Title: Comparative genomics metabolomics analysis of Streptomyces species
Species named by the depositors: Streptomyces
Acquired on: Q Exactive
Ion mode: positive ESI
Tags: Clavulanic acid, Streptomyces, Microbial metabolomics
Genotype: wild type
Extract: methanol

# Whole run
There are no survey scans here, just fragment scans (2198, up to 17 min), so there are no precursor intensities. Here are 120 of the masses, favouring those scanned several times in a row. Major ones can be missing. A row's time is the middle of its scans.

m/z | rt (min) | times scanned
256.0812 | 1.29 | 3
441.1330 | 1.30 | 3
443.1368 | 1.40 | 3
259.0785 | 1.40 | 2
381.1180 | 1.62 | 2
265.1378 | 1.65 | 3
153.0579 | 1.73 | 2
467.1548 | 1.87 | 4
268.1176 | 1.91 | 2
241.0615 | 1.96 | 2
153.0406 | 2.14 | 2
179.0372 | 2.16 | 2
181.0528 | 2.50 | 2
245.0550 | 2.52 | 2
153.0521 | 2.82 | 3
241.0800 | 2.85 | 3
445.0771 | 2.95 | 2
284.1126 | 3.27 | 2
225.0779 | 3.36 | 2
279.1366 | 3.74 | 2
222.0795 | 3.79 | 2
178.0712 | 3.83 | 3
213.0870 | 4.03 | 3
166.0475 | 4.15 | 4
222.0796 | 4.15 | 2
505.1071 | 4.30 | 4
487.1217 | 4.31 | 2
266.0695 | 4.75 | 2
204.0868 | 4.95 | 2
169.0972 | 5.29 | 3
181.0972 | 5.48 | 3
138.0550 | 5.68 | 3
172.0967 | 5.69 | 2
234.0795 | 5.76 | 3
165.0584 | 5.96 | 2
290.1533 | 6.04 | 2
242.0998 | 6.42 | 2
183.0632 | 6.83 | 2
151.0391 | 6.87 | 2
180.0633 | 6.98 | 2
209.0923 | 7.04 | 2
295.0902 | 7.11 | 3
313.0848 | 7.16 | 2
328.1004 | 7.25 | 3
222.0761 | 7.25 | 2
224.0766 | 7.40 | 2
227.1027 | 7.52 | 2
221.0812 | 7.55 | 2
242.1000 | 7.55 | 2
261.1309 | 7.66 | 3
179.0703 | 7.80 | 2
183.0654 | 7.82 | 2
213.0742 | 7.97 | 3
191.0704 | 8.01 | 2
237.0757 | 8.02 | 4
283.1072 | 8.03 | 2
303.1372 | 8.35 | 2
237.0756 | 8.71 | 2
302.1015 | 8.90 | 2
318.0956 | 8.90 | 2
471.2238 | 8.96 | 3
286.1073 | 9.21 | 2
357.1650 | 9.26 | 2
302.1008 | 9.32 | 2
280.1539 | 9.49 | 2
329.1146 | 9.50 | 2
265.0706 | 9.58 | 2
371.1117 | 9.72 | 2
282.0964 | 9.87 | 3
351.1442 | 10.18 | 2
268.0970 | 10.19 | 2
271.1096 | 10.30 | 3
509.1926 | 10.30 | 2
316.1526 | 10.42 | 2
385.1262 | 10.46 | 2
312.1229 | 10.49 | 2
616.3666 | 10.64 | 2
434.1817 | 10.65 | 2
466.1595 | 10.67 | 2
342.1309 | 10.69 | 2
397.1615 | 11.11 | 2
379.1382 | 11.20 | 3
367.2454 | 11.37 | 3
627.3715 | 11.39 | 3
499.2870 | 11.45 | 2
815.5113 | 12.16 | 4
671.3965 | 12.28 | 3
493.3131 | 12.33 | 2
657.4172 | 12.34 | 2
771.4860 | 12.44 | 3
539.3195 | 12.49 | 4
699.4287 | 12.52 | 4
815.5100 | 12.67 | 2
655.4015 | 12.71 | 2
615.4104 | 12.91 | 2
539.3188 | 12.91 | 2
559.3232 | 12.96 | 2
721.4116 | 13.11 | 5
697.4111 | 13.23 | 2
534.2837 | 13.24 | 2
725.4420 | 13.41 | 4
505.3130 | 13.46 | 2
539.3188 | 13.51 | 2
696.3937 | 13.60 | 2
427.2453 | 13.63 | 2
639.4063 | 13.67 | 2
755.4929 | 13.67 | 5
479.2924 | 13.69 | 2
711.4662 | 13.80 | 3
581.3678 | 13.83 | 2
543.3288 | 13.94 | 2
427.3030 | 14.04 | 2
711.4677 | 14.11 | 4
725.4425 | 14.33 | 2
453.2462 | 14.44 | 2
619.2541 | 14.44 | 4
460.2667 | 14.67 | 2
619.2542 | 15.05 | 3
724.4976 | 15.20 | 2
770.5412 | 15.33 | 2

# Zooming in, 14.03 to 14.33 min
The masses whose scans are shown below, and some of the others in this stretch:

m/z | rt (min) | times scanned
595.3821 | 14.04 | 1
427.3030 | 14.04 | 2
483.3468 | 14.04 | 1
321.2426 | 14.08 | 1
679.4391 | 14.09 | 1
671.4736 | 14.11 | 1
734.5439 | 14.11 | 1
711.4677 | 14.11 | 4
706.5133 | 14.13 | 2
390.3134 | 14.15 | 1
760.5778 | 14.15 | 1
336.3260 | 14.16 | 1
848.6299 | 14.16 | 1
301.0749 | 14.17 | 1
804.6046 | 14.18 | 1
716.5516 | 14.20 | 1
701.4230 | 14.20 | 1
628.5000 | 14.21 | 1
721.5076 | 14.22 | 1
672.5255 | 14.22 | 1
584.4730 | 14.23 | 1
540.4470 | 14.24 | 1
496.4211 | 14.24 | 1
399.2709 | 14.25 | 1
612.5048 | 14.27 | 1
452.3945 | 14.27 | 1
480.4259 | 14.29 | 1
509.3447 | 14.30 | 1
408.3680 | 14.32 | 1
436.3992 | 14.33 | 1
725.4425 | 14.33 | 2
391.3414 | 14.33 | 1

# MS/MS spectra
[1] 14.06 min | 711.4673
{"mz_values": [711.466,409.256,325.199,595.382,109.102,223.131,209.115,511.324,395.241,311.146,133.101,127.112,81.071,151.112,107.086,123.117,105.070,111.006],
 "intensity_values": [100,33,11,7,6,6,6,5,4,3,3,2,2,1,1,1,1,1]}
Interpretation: Fragments with one fitting formula: 133.101 C10H13+, 127.112 C8H15O+, 109.102 C8H13+. Candidate ion formulas, none certain: C37H68NaO11+ 0.10.

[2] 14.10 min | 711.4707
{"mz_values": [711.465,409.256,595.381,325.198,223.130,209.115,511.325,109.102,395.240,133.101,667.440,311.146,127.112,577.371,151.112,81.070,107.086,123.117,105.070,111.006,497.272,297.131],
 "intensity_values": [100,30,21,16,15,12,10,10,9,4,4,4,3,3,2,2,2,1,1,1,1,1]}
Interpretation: Fragments with one fitting formula: 151.112 C10H15O+, 133.101 C10H13+, 127.112 C8H15O+, 109.102 C8H13+, 107.086 C8H11+, 81.070 C6H9+.

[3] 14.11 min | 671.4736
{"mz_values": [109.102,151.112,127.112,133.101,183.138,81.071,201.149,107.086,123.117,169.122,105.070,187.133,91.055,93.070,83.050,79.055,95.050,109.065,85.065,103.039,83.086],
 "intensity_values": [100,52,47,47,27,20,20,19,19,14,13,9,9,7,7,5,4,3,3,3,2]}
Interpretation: Candidate ion formulas, none certain: C37H67O10+ 0.77. Top candidate: [M+H]+ of C37H66O10. If C37H67O10+: fragment formulas: 201.149 C11H21O3+, 187.133 C10H19O3+, 183.138 C11H19O2+, 169.122 C10H17O2+, 151.112 C10H15O+, 133.101 C10H13+, 127.112 C8H15O+, 123.117 C9H15+, 109.102 C8H13+, 107.086 C8H11+, 105.070 C8H9+, 93.070 C7H9+, 91.055 C7H7+, 83.050 C5H7O+, 81.071 C6H9+, 79.055 C6H7+.

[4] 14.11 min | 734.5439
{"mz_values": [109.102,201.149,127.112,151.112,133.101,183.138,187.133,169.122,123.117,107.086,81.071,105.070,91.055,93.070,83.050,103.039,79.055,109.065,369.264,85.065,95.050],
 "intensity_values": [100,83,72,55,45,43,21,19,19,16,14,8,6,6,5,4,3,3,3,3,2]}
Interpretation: Fragments with one fitting formula: 169.122 C10H17O2+, 151.112 C10H15O+, 133.101 C10H13+, 127.112 C8H15O+, 123.117 C9H15+, 109.102 C8H13+, 107.086 C8H11+, 105.070 C8H9+, 93.070 C7H9+, 91.055 C7H7+, 83.050 C5H7O+, 81.071 C6H9+. Candidate ion formulas, none certain: C39H76NO11+ 0.17.

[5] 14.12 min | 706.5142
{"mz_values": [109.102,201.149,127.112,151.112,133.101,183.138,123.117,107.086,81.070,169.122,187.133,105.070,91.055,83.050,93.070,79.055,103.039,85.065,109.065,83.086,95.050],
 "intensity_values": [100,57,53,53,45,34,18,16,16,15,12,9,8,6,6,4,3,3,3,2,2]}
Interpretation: Fragments with one fitting formula: 151.112 C10H15O+, 133.101 C10H13+, 127.112 C8H15O+, 123.117 C9H15+, 109.102 C8H13+, 107.086 C8H11+, 105.070 C8H9+, 93.070 C7H9+, 91.055 C7H7+, 83.050 C5H7O+, 81.070 C6H9+.

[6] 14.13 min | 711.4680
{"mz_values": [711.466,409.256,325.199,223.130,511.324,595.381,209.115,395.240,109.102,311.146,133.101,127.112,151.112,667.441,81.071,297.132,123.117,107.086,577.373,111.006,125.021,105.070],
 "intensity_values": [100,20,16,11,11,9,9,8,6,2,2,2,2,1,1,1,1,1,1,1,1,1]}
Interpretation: Fragments with one fitting formula: 151.112 C10H15O+, 133.101 C10H13+, 127.112 C8H15O+, 123.117 C9H15+, 109.102 C8H13+, 107.086 C8H11+, 81.071 C6H9+.

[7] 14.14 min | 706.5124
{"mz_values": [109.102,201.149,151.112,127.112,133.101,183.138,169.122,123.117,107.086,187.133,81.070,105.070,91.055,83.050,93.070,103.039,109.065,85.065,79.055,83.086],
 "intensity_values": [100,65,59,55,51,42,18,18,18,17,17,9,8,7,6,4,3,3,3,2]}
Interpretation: Fragments with one fitting formula: 169.122 C10H17O2+, 151.112 C10H15O+, 133.101 C10H13+, 127.112 C8H15O+, 123.117 C9H15+, 109.102 C8H13+, 107.086 C8H11+, 105.070 C8H9+, 93.070 C7H9+, 91.055 C7H7+, 83.050 C5H7O+, 81.070 C6H9+. Candidate ion formulas, none certain: C37H72NO11+ 0.15.

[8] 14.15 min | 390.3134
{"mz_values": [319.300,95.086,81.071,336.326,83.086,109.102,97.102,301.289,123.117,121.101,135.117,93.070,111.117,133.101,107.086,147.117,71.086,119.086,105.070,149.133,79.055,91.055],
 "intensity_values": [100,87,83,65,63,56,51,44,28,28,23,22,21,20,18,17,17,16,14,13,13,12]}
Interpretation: Fragments with one fitting formula: 149.133 C11H17+, 147.117 C11H15+, 135.117 C10H15+, 133.101 C10H13+, 123.117 C9H15+, 121.101 C9H13+, 119.086 C9H11+, 111.117 C8H15+, 109.102 C8H13+, 107.086 C8H11+, 105.070 C8H9+, 97.102 C7H13+, 95.086 C7H11+, 93.070 C7H9+, 91.055 C7H7+, 83.086 C6H11+, 81.071 C6H9+, 79.055 C6H7+, 71.086 C5H11+.

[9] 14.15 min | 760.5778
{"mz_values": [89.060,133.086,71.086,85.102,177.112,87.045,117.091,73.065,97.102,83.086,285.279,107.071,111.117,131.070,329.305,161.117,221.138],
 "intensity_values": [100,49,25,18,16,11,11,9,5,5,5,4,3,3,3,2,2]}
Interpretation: [M+NH4]+ of C38H78O13; a weak lead is CCCCCCCCCCCCCCOCCOCCOCCOCCOCCOCCOCCOCCOCCOCCOCCOCCO or something close to it. Confidence 0.52. Class: Organooxygen compounds.
Peak formulas, by exact mass: 71.086 C5H11+; 73.065 C4H9O+; 83.086 C6H11+; 85.102 C6H13+; 87.045 C4H7O2+; 89.060 C4H9O2+; 97.102 C7H13+; 107.071 C4H11O3+; 117.091 C6H13O2+; 133.086 C6H13O3+; 177.112 C8H17O4+; 285.279 C18H37O2+

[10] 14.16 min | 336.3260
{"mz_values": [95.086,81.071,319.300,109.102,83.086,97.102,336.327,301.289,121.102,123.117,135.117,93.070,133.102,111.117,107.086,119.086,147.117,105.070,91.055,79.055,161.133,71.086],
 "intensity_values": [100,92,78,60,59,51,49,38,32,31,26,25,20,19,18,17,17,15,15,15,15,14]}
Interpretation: Composition C22H42NO+; not identified further. Confidence 0.99.
Peak formulas, by exact mass: 71.086 C5H11+; 79.055 C6H7+; 81.071 C6H9+; 83.086 C6H11+; 91.055 C7H7+; 93.070 C7H9+; 95.086 C7H11+; 97.102 C7H13+; 105.070 C8H9+; 107.086 C8H11+; 109.102 C8H13+; 111.117 C8H15+; 119.086 C9H11+; 121.102 C9H13+; 123.117 C9H15+; 133.102 C10H13+; 135.117 C10H15+; 147.117 C11H15+; 161.133 C12H17+; 301.289 C22H37+ (H2O + NH3 lost); 319.300 C22H39O+ (NH3 lost); 336.327 C22H42NO+ precursor

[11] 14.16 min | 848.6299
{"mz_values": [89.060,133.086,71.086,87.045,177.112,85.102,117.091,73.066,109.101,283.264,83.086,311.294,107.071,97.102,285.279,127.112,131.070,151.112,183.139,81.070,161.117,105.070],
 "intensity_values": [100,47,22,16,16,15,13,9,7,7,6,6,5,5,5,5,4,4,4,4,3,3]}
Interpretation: C42H90NO15+; most likely C42H86O15 as [M+NH4]+. No structure assigned. Confidence 0.92.
Peak formulas, by exact mass: 71.086 C5H11+; 73.066 C4H9O+; 83.086 C6H11+; 85.102 C6H13+; 87.045 C4H7O2+; 89.060 C4H9O2+; 97.102 C7H13+; 107.071 C4H11O3+; 109.101 C8H13+; 117.091 C6H13O2+; 127.112 C8H15O+; 131.070 C6H11O3+; 133.086 C6H13O3+; 151.112 C10H15O+; 177.112 C8H17O4+; 283.264 C18H35O2+; 285.279 C18H37O2+

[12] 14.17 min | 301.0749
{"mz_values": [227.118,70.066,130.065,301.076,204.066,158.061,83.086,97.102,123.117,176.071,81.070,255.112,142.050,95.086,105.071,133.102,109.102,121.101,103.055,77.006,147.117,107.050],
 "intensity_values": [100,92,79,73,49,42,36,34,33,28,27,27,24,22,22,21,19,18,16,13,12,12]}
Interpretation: Fragments with one fitting formula: 147.117 C11H15+, 133.102 C10H13+, 130.065 C9H8N+, 123.117 C9H15+, 109.102 C8H13+, 107.050 C7H7O+, 105.071 C8H9+, 103.055 C8H7+, 97.102 C7H13+, 95.086 C7H11+, 83.086 C6H11+, 81.070 C6H9+, 70.066 C4H8N+. Possible markers: 130.065 (indole methylene), 70.066 (proline immonium).

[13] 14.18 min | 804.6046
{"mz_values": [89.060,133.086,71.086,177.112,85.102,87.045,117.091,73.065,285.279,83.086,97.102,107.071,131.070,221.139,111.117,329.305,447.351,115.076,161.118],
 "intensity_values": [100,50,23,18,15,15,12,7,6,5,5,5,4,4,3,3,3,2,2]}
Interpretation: C40H86NO14+; most likely C40H82O14 as [M+NH4]+. No structure assigned. Confidence 0.92.
Structure candidates for C40H82O14 [M+NH4]+, most likely first: CCCCCCCCCCCCCCOCCOCCOCCOCCOCCOCCOCCOCCOCCOCCOCCOCCOCCO (0.49); not listed (0.51)
Peak formulas, by exact mass: 71.086 C5H11+; 73.065 C4H9O+; 83.086 C6H11+; 85.102 C6H13+; 87.045 C4H7O2+; 89.060 C4H9O2+; 97.102 C7H13+; 107.071 C4H11O3+; 117.091 C6H13O2+; 131.070 C6H11O3+; 133.086 C6H13O3+; 177.112 C8H17O4+; 285.279 C18H37O2+

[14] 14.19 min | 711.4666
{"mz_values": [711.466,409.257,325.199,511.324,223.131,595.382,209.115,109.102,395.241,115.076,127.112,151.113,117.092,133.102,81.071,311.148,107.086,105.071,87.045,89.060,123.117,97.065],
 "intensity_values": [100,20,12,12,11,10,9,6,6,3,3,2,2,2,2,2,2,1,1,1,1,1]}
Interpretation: Fragments with one fitting formula: 151.113 C10H15O+, 133.102 C10H13+, 127.112 C8H15O+, 123.117 C9H15+, 117.092 C6H13O2+, 115.076 C6H11O2+, 109.102 C8H13+, 107.086 C8H11+, 105.071 C8H9+, 97.065 C6H9O+, 89.060 C4H9O2+, 87.045 C4H7O2+. Candidate ion formulas, none certain: C37H68NaO11+ 0.14.

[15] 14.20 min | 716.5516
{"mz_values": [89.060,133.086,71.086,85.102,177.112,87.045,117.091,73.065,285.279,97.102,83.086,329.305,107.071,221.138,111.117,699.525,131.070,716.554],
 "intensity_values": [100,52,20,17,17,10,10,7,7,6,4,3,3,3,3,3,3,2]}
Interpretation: [M+NH4]+ of C36H74O12; a weak lead is CCCCCCCCCCCCCCOCCOCCOCCOCCOCCOCCOCCOCCOCCOCCOCCO or something close to it. Confidence 0.55. Class: Organooxygen compounds.
Peak formulas, by exact mass: 71.086 C5H11+; 73.065 C4H9O+; 83.086 C6H11+; 85.102 C6H13+; 87.045 C4H7O2+; 89.060 C4H9O2+; 97.102 C7H13+; 117.091 C6H13O2+; 133.086 C6H13O3+; 177.112 C8H17O4+; 285.279 C18H37O2+; 716.554 C36H78NO12+ precursor

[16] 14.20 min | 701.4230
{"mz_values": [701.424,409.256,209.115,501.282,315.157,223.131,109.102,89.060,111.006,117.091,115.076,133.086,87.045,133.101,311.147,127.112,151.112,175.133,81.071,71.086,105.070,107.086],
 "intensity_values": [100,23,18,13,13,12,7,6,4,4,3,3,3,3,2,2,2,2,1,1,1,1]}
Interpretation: Fragments with one fitting formula: 133.101 C10H13+, 133.086 C6H13O3+, 127.112 C8H15O+, 117.091 C6H13O2+, 115.076 C6H11O2+, 109.102 C8H13+, 107.086 C8H11+, 105.070 C8H9+, 89.060 C4H9O2+, 87.045 C4H7O2+, 81.071 C6H9+, 71.086 C5H11+. Possible markers: 89.060 (polyethylene glycol unit). Candidate ion formulas, none certain: C38H62NaO10+ 0.26.

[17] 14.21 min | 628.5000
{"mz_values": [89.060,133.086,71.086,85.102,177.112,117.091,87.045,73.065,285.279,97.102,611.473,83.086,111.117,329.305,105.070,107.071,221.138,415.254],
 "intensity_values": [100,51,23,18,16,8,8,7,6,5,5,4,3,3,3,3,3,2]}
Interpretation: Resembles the [M+NH4]+ spectrum of Polidocanol (CCCCCCCCCCCCOCCOCCOCCOCCOCCOCCOCCOCCOCCO, m/z 600.4681); the precursor differs by +C2H4. Ion C32H70NO10+, neutral C32H66O10. Most simply C2H4 more (chain two carbons longer, or two methyls), position undetermined.
Peak formulas, by exact mass: 71.086 C5H11+; 73.065 C4H9O+; 83.086 C6H11+; 85.102 C6H13+; 87.045 C4H7O2+; 89.060 C4H9O2+; 97.102 C7H13+; 107.071 C4H11O3+; 111.117 C8H15+; 117.091 C6H13O2+; 133.086 C6H13O3+; 177.112 C8H17O4+; 221.138 C10H21O5+; 285.279 C18H37O2+; 329.305 C20H41O3+; 415.254 C18H39O10+; 611.473 C32H67O10+ (NH3 lost)

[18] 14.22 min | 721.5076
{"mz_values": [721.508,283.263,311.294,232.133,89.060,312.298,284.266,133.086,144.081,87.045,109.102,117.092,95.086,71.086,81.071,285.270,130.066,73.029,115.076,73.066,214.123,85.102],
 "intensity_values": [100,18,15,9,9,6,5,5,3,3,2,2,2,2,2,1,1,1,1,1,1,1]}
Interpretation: Comes out with scan 15, and the two masses fit one molecule, C36H74O12, as [M+NH4]+ there and [M+Na]+ here. [M+Na]+ of C36H74O12; a weak lead is CCCCCCCCCCCCCCOCCOCCOCCOCCOCCOCCOCCOCCOCCOCCOCCO or something close to it. Confidence 0.52. Class: Organooxygen compounds. This ion alone may not settle the call.
Peak formulas, by exact mass: 71.086 C5H11+; 73.029 C3H5O2+; 73.066 C4H9O+; 81.071 C6H9+; 85.102 C6H13+; 87.045 C4H7O2+; 89.060 C4H9O2+; 95.086 C7H11+; 109.102 C8H13+; 115.076 C6H11O2+; 117.092 C6H13O2+; 133.086 C6H13O3+; 283.263 C18H35O2+; 311.294 C20H39O2+; 721.508 C36H74NaO12+ precursor

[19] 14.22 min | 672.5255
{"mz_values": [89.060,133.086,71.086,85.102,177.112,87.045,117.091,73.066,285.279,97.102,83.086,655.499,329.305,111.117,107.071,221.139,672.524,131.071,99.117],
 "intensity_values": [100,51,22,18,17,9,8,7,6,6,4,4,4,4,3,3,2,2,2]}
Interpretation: [M+NH4]+ of C34H70O11; a weak lead is CCCCCCCCCCCCCCOCCOCCOCCOCCOCCOCCOCCOCCOCCOCCO or something close to it. Confidence 0.58. Class: Organooxygen compounds.
Peak formulas, by exact mass: 71.086 C5H11+; 73.066 C4H9O+; 83.086 C6H11+; 85.102 C6H13+; 87.045 C4H7O2+; 89.060 C4H9O2+; 97.102 C7H13+; 117.091 C6H13O2+; 133.086 C6H13O3+; 177.112 C8H17O4+; 285.279 C18H37O2+; 672.524 C34H74NO11+ precursor

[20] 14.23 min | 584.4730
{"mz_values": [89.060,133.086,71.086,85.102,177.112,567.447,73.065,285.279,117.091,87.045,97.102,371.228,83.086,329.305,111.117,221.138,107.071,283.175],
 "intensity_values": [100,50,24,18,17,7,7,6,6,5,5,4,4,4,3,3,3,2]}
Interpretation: [M+NH4]+ of C30H62O9; a weak lead is CCCCCCCCCCCCCCOCCOCCOCCOCCOCCOCCOCCOCCO or something close to it. Confidence 0.58. Class: Organooxygen compounds.
Peak formulas, by exact mass: 71.086 C5H11+; 73.065 C4H9O+; 83.086 C6H11+; 85.102 C6H13+; 87.045 C4H7O2+; 89.060 C4H9O2+; 97.102 C7H13+; 117.091 C6H13O2+; 133.086 C6H13O3+; 177.112 C8H17O4+; 285.279 C18H37O2+; 371.228 C16H35O9+; 567.447 C30H63O9+ (NH3 lost)

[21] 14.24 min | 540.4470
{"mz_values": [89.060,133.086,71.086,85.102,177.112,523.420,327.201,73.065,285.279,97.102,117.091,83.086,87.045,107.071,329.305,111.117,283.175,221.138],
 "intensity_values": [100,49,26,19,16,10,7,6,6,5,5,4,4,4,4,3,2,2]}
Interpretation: [M+NH4]+ of C28H58O8; a weak lead is CCCCCCCCCCCCCCOCCOCCOCCOCCOCCOCCOCCO or something close to it. Confidence 0.53. Class: Organooxygen compounds.
Peak formulas, by exact mass: 71.086 C5H11+; 73.065 C4H9O+; 83.086 C6H11+; 85.102 C6H13+; 87.045 C4H7O2+; 97.102 C7H13+; 117.091 C6H13O2+; 285.279 C18H37O2+; 327.201 C14H31O8+; 523.420 C28H59O8+ (NH3 lost)

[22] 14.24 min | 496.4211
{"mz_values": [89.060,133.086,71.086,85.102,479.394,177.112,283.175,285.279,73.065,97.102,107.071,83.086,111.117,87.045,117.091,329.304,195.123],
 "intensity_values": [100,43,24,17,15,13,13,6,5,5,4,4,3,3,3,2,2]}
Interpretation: [M+NH4]+ of C26H54O7; a weak lead is 3,6,9,12,15,18-Hexaoxadotriacontan-1-ol, CCCCCCCCCCCCCCOCCOCCOCCOCCOCCOCCO or something close to it. Confidence 0.57.
Peak formulas, by exact mass: 71.086 C5H11+; 73.065 C4H9O+; 85.102 C6H13+; 97.102 C7H13+; 283.175 C12H27O7+; 479.394 C26H55O7+ (NH3 lost)

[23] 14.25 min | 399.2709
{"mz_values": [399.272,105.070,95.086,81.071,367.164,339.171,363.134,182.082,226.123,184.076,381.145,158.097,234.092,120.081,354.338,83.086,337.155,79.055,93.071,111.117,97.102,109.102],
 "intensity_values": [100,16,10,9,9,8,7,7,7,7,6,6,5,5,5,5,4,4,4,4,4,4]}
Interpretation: Fragments with one fitting formula: 158.097 C11H12N+, 120.081 C8H10N+, 111.117 C8H15+, 109.102 C8H13+, 105.070 C8H9+, 97.102 C7H13+, 95.086 C7H11+, 93.071 C7H9+, 83.086 C6H11+, 81.071 C6H9+, 79.055 C6H7+. Possible markers: 120.081 (phenylalanine immonium).

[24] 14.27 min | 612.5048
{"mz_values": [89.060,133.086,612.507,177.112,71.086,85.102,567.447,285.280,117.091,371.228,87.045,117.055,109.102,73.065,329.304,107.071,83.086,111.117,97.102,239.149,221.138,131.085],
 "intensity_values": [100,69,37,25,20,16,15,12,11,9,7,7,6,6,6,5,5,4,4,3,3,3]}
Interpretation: [M+NH4]+ of C32H66O9; a weak lead is CCCCCCCCCCCCCCCCOCCOCCOCCOCCOCCOCCOCCOCCO or something close to it. Confidence 0.53.
Structure candidates for C32H66O9 [M+NH4]+, most likely first: CCCCCCCCCCCCCCCCOCCOCCOCCOCCOCCOCCOCCOCCO (0.39); not listed (0.61)
Peak formulas, by exact mass: 71.086 C5H11+; 73.065 C4H9O+; 83.086 C6H11+; 85.102 C6H13+; 87.045 C4H7O2+; 107.071 C4H11O3+; 109.102 C8H13+; 111.117 C8H15+; 117.055 C5H9O3+; 117.091 C6H13O2+; 285.280 C18H37O2+; 371.228 C16H35O9+; 567.447 C30H63O9+ (C2H7N lost); 612.507 C32H70NO9+ precursor

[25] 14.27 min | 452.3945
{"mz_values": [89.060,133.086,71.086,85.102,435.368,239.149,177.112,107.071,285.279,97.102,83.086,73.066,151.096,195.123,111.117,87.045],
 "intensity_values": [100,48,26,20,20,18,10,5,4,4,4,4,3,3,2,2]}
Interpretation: [M+NH4]+ of C24H50O6; a weak lead is CCCCCCCCCCCCCCOCCOCCOCCOCCOCCO or something close to it. Confidence 0.53.
Peak formulas, by exact mass: 71.086 C5H11+; 85.102 C6H13+; 97.102 C7H13+; 107.071 C4H11O3+; 239.149 C10H23O6+; 435.368 C24H51O6+ (NH3 lost)

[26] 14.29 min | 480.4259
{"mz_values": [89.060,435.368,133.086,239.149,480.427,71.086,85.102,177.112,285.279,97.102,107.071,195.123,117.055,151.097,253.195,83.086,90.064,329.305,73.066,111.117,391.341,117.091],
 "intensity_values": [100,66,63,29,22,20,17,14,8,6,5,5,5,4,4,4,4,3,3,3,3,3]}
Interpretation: [M+NH4]+ of C26H54O6; a weak lead is 2-[2-[2-[2-(2-hexadecoxyethoxy)ethoxy]ethoxy]ethoxy]ethanol, CCCCCCCCCCCCCCCCOCCOCCOCCOCCOCCO or something close to it. Confidence 0.56.
Peak formulas, by exact mass: 71.086 C5H11+; 83.086 C6H11+; 85.102 C6H13+; 97.102 C7H13+; 107.071 C4H11O3+; 117.055 C5H9O3+; 151.097 C6H15O4+; 195.123 C8H19O5+; 239.149 C10H23O6+; 435.368 C24H51O6+ (C2H7N lost); 480.427 C26H58NO6+ precursor

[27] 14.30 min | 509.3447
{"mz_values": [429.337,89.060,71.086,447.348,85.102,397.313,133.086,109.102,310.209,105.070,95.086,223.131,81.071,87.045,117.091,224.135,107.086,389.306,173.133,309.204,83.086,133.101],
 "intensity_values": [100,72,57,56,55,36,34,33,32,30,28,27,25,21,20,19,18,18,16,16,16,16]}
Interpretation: Fragments with one fitting formula: 173.133 C13H17+, 133.101 C10H13+, 133.086 C6H13O3+, 117.091 C6H13O2+, 109.102 C8H13+, 107.086 C8H11+, 105.070 C8H9+, 95.086 C7H11+, 89.060 C4H9O2+, 85.102 C6H13+, 83.086 C6H11+, 81.071 C6H9+, 71.086 C5H11+. Possible markers: 133.086 (polyethylene glycol unit), 89.060 (polyethylene glycol unit).

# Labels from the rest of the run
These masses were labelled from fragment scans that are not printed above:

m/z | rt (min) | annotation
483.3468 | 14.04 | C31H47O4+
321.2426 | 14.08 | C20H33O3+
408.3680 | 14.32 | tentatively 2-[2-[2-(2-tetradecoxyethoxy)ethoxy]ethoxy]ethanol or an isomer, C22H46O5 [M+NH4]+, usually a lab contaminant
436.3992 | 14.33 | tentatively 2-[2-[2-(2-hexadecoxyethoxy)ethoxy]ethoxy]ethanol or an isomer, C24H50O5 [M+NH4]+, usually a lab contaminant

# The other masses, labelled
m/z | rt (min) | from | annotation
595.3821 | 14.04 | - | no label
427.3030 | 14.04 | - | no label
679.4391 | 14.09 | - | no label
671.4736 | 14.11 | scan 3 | no label
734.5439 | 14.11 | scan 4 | no label
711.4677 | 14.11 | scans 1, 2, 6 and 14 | no label
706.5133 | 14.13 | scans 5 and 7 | no label
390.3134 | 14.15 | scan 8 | no label
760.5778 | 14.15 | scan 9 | tentatively CCCCCCCCCCCCCCOCCOCCOCCOCCOCCOCCOCCOCCOCCOCCOCCOCCO or an isomer, C38H78O13 [M+NH4]+, usually a lab contaminant
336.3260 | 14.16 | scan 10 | C22H42NO+
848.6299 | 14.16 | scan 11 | probably C42H86O15 [M+NH4]+, in a PEG-type series, so probably a contaminant
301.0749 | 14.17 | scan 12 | no label
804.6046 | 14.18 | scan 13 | probably C40H82O14 [M+NH4]+, in a PEG-type series, so probably a contaminant
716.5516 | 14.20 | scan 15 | tentatively CCCCCCCCCCCCCCOCCOCCOCCOCCOCCOCCOCCOCCOCCOCCOCCO or an isomer, C36H74O12 [M+NH4]+, usually a lab contaminant
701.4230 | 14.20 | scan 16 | no label
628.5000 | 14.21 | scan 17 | probably C32H66O10 [M+NH4]+, in a PEG-type series, so probably a contaminant
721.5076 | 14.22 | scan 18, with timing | probably [M+Na]+ of the molecule that gives 716.5516 (C36H74O12), usually a lab contaminant
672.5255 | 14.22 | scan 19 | tentatively CCCCCCCCCCCCCCOCCOCCOCCOCCOCCOCCOCCOCCOCCOCCO or an isomer, C34H70O11 [M+NH4]+, usually a lab contaminant
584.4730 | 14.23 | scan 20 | tentatively CCCCCCCCCCCCCCOCCOCCOCCOCCOCCOCCOCCOCCO or an isomer, C30H62O9 [M+NH4]+, usually a lab contaminant
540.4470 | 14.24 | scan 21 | tentatively CCCCCCCCCCCCCCOCCOCCOCCOCCOCCOCCOCCO or an isomer, C28H58O8 [M+NH4]+, usually a lab contaminant
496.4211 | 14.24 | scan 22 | tentatively 3,6,9,12,15,18-Hexaoxadotriacontan-1-ol or an isomer, C26H54O7 [M+NH4]+, usually a lab contaminant
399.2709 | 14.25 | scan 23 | no label
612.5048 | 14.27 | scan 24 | tentatively CCCCCCCCCCCCCCCCOCCOCCOCCOCCOCCOCCOCCOCCO or an isomer, C32H66O9 [M+NH4]+, usually a lab contaminant
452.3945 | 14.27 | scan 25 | tentatively CCCCCCCCCCCCCCOCCOCCOCCOCCOCCO or an isomer, C24H50O6 [M+NH4]+, usually a lab contaminant
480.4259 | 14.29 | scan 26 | tentatively 2-[2-[2-[2-(2-hexadecoxyethoxy)ethoxy]ethoxy]ethoxy]ethanol or an isomer, C26H54O6 [M+NH4]+, usually a lab contaminant
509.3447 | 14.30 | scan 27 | no label
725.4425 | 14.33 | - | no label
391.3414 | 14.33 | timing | probably [M+H]+ of the molecule that gives 408.3680 (C22H46O5), usually a lab contaminant

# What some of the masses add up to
- At 14.20 min, 2 masses probably come from one molecule, tentatively CCCCCCCCCCCCCCOCCOCCOCCOCCOCCOCCOCCOCCOCCOCCOCCO or an isomer (C36H74O12), usually a lab contaminant: 716.5516 [M+NH4]+ and 721.5076 [M+Na]+.
- At 14.32 min, 2 masses probably come from one molecule, tentatively 2-[2-[2-(2-tetradecoxyethoxy)ethoxy]ethoxy]ethanol or an isomer (C22H46O5), usually a lab contaminant: 408.3680 [M+NH4]+ and 391.3414 [M+H]+.